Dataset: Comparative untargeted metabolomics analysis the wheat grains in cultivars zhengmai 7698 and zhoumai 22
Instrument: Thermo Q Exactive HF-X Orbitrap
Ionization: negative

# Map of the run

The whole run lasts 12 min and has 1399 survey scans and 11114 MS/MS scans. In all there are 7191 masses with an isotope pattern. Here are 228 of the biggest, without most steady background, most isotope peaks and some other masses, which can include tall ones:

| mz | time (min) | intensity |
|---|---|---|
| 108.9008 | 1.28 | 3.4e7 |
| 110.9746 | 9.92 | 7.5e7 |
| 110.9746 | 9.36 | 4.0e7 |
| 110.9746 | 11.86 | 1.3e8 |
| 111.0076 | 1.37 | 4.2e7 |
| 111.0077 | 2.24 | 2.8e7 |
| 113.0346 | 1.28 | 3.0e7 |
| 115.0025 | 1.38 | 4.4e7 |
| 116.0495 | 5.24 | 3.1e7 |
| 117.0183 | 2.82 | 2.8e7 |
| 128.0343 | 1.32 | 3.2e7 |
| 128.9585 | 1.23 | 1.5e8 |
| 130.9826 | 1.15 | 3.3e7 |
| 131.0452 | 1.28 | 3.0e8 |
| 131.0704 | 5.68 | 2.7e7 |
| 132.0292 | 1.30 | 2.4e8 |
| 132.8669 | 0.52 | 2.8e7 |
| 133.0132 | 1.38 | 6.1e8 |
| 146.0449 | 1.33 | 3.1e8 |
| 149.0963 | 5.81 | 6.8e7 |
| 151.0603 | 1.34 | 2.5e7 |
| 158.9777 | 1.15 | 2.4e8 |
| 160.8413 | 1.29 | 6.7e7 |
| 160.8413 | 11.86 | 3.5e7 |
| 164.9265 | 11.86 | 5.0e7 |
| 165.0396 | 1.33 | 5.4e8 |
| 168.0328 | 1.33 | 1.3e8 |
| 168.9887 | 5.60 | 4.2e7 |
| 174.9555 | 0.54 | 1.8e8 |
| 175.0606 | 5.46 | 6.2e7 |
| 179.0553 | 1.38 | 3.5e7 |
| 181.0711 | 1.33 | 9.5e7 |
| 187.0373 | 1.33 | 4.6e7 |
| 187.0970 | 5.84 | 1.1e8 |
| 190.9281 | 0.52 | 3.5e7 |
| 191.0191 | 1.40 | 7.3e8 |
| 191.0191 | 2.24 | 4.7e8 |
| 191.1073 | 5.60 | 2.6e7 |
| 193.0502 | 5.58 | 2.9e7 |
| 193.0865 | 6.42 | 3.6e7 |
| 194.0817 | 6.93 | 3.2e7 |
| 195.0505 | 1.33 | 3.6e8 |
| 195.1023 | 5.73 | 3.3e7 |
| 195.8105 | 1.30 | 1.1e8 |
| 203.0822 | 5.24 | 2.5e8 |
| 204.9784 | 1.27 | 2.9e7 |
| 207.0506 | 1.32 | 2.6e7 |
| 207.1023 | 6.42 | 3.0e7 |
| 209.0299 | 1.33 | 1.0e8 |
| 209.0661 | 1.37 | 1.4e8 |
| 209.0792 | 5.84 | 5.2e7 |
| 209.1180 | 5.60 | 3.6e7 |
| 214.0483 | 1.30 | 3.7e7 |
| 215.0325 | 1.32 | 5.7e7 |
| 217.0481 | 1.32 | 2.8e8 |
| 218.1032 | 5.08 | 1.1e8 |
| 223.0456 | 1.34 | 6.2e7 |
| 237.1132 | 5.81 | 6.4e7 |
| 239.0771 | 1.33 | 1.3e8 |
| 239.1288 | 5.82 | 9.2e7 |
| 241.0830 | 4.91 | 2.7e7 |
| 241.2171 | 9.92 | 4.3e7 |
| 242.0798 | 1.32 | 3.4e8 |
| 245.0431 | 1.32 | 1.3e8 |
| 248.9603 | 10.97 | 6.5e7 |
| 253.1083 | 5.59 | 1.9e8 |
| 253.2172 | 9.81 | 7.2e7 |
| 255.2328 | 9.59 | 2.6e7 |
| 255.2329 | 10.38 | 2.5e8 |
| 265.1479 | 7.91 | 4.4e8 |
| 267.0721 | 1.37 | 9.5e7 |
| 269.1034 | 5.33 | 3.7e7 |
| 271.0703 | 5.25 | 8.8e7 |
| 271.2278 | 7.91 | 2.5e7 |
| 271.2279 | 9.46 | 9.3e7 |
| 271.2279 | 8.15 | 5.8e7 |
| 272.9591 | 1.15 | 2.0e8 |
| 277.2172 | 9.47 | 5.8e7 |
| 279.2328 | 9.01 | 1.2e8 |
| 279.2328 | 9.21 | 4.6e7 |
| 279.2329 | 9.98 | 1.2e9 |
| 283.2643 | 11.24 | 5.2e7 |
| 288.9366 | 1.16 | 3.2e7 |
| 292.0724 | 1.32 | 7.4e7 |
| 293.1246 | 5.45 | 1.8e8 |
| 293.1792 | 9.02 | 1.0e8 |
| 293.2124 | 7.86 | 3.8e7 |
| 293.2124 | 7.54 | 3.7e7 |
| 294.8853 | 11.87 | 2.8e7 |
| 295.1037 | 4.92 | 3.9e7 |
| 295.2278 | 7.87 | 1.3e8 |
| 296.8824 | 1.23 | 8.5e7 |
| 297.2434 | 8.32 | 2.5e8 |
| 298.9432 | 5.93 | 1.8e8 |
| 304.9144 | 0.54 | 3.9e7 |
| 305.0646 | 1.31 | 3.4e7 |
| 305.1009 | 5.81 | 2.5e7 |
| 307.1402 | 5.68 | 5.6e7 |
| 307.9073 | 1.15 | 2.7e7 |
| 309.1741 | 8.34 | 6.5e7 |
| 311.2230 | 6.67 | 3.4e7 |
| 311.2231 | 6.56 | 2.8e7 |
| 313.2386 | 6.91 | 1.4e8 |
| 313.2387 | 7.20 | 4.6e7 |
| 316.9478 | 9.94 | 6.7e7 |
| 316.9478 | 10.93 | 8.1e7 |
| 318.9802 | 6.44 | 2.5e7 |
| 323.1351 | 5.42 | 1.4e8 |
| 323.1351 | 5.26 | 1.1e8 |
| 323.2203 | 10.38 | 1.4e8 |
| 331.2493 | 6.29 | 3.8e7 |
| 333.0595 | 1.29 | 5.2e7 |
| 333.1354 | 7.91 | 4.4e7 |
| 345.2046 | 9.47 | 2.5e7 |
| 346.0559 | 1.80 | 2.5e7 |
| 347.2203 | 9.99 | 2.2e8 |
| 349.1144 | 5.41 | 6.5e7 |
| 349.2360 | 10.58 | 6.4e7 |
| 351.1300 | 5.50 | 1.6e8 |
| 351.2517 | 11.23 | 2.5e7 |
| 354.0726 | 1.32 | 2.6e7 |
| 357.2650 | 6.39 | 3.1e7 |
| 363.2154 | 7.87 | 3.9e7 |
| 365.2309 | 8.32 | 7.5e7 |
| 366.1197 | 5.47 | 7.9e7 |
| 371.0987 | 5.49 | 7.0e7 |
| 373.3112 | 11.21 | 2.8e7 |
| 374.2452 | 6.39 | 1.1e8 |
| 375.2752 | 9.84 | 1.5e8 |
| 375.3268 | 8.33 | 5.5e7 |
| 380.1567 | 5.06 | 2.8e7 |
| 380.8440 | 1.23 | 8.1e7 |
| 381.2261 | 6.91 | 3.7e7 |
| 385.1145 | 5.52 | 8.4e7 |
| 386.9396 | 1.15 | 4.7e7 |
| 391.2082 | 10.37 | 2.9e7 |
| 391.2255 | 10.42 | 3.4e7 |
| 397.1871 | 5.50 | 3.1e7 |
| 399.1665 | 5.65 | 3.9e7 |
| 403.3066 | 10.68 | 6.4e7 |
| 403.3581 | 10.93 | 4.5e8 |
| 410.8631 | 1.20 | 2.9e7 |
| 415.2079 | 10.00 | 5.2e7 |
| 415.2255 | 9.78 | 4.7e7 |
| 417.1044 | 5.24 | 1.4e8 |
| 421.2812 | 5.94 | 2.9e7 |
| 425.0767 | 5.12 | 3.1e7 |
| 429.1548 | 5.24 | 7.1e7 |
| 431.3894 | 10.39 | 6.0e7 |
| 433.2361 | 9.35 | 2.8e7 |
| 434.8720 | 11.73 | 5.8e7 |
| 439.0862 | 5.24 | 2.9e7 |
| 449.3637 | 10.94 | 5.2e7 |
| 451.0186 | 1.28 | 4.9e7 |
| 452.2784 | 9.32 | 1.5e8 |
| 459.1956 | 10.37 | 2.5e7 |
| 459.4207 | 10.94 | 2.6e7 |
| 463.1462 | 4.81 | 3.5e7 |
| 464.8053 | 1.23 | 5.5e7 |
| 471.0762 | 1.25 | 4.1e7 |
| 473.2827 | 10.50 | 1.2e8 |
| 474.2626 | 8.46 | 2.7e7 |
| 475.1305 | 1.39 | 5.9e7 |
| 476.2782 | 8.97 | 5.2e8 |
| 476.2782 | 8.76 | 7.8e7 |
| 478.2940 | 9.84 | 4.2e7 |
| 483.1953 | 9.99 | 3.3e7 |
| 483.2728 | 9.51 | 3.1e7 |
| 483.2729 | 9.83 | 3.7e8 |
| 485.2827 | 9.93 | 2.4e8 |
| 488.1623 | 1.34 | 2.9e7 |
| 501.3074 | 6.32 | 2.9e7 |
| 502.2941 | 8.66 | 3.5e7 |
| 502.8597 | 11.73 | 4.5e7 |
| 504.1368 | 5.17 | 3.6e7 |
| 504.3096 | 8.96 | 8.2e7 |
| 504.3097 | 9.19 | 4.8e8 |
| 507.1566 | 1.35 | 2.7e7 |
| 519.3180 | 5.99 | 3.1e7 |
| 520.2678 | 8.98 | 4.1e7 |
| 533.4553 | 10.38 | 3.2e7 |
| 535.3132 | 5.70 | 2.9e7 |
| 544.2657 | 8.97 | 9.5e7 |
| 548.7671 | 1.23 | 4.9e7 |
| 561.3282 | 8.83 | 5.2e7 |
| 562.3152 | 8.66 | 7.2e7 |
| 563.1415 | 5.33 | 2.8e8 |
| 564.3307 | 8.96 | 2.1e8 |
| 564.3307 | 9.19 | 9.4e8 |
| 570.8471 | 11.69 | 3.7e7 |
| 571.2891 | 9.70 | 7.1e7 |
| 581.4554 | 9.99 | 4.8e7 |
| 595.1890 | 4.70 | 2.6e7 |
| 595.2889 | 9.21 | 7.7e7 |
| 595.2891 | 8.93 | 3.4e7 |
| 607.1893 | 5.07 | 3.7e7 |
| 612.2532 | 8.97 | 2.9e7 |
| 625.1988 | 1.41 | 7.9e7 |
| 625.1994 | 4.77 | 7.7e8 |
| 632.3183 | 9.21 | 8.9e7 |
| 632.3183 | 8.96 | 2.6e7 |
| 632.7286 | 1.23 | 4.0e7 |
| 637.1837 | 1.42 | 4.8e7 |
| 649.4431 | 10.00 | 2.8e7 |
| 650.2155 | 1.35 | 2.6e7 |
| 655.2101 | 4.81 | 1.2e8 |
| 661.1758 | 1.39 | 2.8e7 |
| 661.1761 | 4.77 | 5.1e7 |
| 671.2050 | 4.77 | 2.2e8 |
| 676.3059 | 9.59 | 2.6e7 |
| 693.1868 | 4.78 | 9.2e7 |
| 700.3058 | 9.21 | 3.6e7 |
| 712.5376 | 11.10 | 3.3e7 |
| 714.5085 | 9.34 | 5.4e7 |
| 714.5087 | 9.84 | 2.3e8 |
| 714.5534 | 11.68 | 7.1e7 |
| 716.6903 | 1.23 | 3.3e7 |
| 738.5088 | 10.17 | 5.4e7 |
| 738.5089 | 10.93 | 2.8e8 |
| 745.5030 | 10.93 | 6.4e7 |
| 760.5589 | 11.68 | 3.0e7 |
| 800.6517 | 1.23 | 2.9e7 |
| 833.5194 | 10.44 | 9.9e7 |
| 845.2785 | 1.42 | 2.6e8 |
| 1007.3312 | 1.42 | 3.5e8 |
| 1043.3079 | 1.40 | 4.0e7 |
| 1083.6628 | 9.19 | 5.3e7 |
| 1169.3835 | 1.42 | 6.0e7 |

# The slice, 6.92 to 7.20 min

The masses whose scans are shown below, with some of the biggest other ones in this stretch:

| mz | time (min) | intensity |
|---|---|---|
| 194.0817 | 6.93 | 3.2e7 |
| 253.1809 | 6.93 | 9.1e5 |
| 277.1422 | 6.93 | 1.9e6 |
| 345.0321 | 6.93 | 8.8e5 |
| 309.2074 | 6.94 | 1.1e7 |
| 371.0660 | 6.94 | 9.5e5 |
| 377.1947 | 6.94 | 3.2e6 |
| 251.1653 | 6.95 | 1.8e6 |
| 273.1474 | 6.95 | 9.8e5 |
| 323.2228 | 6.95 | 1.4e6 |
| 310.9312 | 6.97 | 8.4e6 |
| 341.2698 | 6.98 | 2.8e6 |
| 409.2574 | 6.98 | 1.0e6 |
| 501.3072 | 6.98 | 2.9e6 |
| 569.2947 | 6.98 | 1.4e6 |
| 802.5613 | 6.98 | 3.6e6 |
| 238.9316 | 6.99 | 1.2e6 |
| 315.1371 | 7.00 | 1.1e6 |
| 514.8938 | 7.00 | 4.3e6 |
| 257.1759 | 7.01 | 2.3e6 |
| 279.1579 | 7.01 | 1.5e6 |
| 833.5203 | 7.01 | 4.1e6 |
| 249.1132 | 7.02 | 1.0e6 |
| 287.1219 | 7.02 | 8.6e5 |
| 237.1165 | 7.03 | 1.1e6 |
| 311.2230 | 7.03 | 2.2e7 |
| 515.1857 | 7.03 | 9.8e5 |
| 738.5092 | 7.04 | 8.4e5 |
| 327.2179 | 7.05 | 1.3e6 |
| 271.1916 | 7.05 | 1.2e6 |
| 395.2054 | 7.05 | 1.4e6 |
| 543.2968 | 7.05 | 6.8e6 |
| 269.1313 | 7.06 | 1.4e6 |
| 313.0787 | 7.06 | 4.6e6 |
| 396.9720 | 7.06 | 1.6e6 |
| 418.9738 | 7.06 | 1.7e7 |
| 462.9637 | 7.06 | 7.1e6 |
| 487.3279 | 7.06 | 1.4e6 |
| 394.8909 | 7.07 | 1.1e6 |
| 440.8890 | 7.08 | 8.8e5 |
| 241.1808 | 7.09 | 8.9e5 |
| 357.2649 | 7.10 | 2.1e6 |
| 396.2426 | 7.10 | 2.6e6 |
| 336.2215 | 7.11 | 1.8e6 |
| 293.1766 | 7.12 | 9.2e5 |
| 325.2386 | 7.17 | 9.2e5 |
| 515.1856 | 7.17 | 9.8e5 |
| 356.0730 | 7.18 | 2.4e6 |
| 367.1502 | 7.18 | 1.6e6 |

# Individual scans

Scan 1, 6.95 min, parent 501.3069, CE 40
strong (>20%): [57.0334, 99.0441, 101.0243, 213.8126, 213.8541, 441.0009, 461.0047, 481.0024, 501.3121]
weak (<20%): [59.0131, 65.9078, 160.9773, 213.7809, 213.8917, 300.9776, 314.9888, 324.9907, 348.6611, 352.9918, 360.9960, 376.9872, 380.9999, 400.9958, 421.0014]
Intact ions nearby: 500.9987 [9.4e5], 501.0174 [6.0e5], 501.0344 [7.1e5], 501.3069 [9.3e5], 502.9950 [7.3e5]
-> Ion formula probably C26H45O9-. This scan alone may not settle the call. Some main peaks are unassigned, so the spectrum may be mixed. The spectrum may be mixed.

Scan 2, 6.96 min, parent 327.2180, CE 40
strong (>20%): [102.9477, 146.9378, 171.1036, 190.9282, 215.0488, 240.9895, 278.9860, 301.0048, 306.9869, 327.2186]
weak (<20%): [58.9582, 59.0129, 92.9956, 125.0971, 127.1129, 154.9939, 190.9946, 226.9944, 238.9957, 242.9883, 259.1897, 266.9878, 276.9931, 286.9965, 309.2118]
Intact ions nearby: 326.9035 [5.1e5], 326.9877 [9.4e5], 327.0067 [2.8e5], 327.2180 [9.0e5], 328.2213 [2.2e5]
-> Ion formula probably C18H31O5-. This ion alone may not settle the call. Some main peaks are unassigned, so the spectrum may be mixed. The spectrum may be mixed.

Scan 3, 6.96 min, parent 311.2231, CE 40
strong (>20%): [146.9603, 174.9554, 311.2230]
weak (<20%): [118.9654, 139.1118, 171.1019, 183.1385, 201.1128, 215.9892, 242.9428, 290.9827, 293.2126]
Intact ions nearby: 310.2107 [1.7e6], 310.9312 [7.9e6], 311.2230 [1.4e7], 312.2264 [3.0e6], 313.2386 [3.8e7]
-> No formula scored well. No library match.

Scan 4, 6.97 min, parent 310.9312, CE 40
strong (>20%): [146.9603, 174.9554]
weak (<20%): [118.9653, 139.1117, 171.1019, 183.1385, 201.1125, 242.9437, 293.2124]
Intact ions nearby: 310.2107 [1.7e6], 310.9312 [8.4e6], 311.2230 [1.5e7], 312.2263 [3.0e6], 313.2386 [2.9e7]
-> Likely inorganic or metal-containing ion. This scan alone may not settle the call. Estimated probability 0.78. The spectrum may be mixed.

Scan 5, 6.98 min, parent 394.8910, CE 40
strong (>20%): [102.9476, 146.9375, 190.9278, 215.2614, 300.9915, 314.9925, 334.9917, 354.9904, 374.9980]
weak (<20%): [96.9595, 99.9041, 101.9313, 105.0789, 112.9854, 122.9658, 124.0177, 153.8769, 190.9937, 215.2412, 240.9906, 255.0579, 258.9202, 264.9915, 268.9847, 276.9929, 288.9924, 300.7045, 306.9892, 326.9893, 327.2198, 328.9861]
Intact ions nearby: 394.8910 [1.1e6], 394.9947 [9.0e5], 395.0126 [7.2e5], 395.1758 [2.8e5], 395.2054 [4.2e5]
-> Likely inorganic or metal-containing ion. This scan alone may not settle the call. Estimated probability 0.78. The spectrum may be mixed.

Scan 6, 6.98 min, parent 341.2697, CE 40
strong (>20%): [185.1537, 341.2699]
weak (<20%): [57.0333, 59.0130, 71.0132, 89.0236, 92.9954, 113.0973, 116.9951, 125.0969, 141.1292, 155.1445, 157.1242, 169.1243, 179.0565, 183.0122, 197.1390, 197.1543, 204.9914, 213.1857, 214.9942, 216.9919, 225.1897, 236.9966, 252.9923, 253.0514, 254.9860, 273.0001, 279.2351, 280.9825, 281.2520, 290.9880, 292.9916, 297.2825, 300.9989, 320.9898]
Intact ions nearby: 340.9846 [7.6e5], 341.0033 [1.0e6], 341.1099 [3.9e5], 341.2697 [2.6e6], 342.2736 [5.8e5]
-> No formula scored well. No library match. The spectrum may be mixed.

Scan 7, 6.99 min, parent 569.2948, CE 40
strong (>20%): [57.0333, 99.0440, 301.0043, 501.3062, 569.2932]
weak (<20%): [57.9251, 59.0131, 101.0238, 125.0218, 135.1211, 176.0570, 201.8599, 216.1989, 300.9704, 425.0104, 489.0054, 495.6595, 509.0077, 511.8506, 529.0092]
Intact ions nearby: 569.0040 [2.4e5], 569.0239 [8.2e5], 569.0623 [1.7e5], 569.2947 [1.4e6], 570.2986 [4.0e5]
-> Ion formula probably C27H46NaO11-. This ion alone may not settle the call. The spectrum may be mixed.

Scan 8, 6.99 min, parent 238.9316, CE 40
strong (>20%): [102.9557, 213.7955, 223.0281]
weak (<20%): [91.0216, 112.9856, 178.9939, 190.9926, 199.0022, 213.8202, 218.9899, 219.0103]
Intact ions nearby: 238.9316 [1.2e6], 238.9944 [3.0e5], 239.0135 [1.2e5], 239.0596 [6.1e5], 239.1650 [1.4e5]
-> Likely salt cluster ion: C3H3O6ClNa3-. Estimated probability 0.93.

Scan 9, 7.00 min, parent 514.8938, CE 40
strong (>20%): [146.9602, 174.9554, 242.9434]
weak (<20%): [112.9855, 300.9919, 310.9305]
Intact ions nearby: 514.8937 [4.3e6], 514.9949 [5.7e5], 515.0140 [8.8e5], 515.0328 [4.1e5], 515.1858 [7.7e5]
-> Likely inorganic or metal-containing ion. This scan alone may not settle the call. Estimated probability 0.78.

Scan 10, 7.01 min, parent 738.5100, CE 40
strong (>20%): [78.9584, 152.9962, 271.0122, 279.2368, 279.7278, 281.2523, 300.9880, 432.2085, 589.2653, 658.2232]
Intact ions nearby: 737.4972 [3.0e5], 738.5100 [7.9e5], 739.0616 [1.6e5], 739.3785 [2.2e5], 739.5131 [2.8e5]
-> Ion formula C41H73NO8P-; adduct and structure open. This scan alone may not settle the call. Some main peaks are unassigned, so the spectrum may be mixed.

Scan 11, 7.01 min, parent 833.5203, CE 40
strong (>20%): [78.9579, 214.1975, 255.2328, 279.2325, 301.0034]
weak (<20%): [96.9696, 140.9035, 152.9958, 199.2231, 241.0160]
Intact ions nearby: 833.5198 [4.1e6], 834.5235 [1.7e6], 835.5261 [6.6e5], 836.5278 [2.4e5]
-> Ion formula C43H78O13P-; adduct and structure open. This scan alone may not settle the call.

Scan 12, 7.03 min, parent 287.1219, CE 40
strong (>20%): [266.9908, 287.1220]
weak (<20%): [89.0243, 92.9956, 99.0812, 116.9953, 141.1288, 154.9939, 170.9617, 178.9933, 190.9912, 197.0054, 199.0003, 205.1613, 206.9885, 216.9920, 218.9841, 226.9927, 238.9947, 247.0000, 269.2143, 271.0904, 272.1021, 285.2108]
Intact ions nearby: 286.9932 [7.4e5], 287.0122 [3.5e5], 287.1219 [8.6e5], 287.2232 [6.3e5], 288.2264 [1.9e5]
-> No formula scored well. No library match. The spectrum may be mixed.

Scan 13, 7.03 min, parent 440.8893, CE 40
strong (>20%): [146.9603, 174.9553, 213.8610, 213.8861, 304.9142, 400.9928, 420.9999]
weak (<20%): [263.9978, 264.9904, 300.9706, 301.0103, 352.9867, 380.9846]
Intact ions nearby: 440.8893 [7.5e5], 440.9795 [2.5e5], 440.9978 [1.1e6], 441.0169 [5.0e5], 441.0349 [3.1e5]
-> Likely inorganic or metal-containing ion. Estimated probability 0.65. The spectrum may be mixed.

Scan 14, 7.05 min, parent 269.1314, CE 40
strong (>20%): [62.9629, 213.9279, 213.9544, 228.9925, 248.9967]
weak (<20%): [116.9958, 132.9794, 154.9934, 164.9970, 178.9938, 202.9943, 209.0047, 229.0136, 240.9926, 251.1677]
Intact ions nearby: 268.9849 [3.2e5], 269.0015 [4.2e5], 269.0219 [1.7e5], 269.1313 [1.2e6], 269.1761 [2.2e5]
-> Tentative formulas, best first: C14H22O3P-, score 0.09. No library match.

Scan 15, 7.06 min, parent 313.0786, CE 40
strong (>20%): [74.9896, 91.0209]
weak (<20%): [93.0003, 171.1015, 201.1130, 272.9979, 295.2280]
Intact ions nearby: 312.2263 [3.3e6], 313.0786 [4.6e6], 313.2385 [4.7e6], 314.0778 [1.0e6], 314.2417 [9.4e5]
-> Tentative formulas, best first: C11H21O6S2-, score 0.24. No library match. The spectrum may be mixed.

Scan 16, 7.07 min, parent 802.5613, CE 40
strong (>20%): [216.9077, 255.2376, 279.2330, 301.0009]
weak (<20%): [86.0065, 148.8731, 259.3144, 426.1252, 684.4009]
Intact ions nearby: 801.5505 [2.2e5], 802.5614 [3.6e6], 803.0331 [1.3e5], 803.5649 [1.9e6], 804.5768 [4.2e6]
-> Ion formula C43H81NO10P-; adduct and structure open. Some main peaks are unassigned, so the spectrum may be mixed.

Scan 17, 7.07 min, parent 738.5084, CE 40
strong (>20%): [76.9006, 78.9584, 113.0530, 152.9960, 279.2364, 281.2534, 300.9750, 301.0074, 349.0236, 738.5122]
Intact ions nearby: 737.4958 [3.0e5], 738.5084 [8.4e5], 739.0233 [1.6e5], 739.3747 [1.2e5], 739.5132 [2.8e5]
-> Ion formula probably C41H73NO8P-.

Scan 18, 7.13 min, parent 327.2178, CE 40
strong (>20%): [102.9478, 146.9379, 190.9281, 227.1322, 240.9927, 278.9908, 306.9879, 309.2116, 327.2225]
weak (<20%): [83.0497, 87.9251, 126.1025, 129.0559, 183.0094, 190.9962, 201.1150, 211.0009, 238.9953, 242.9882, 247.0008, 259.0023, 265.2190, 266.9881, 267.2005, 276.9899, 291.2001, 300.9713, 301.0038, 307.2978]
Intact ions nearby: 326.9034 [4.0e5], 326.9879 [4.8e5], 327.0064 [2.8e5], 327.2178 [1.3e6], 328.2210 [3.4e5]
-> No formula scored well. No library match. The spectrum may be mixed.

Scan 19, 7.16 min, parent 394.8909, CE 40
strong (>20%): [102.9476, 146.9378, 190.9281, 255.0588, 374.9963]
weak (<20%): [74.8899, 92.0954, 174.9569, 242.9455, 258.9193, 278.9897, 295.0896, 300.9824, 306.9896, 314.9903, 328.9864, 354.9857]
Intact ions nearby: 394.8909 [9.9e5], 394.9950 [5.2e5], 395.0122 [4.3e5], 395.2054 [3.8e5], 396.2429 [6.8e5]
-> Likely inorganic or metal-containing ion. Estimated probability 0.80. The spectrum may be mixed.

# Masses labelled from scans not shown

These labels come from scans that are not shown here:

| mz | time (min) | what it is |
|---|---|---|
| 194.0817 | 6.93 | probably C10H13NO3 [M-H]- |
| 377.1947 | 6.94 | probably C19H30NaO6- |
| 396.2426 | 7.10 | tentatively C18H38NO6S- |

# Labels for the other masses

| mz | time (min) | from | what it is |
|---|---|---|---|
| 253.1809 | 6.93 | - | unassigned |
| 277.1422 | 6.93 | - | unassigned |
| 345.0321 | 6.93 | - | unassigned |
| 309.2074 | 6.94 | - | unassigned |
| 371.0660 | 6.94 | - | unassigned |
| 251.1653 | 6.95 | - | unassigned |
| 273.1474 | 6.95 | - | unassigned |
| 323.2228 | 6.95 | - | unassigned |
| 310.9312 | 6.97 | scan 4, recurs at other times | probably an inorganic or metal-containing ion (perhaps background, or a peak's tail) |
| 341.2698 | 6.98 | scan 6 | unassigned |
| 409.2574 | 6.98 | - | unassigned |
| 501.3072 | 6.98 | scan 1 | tentatively C26H45O9- (the spectrum may be mixed) |
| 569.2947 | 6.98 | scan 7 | tentatively C27H46NaO11- (the spectrum may be mixed) |
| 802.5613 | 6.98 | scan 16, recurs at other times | probably C43H81NO10P- (the spectrum may be mixed) (perhaps background, or a peak's tail) |
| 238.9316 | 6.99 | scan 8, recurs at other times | probably a salt cluster ion (perhaps background, or a peak's tail) |
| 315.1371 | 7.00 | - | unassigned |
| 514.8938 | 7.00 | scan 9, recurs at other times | probably an inorganic or metal-containing ion (perhaps background, or a peak's tail) |
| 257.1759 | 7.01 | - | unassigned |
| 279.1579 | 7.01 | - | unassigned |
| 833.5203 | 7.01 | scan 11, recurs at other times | probably C43H78O13P- (perhaps background, or a peak's tail) |
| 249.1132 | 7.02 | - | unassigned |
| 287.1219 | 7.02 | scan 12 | unassigned |
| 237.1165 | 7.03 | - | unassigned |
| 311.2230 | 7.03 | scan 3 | unassigned |
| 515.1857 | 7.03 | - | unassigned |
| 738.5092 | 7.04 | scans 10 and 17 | probably C41H73NO8P- (the spectrum may be mixed) |
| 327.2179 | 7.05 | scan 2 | tentatively C18H31O5- (the spectrum may be mixed) |
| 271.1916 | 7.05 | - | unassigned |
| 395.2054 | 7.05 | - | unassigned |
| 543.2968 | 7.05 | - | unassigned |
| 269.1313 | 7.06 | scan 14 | unassigned |
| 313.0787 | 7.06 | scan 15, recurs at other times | unassigned (perhaps background, or a peak's tail) |
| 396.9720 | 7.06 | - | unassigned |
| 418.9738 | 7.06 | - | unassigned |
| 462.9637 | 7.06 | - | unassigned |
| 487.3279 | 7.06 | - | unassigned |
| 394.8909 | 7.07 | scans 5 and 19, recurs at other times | probably an inorganic or metal-containing ion (perhaps background, or a peak's tail) |
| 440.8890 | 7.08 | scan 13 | probably an inorganic or metal-containing ion |
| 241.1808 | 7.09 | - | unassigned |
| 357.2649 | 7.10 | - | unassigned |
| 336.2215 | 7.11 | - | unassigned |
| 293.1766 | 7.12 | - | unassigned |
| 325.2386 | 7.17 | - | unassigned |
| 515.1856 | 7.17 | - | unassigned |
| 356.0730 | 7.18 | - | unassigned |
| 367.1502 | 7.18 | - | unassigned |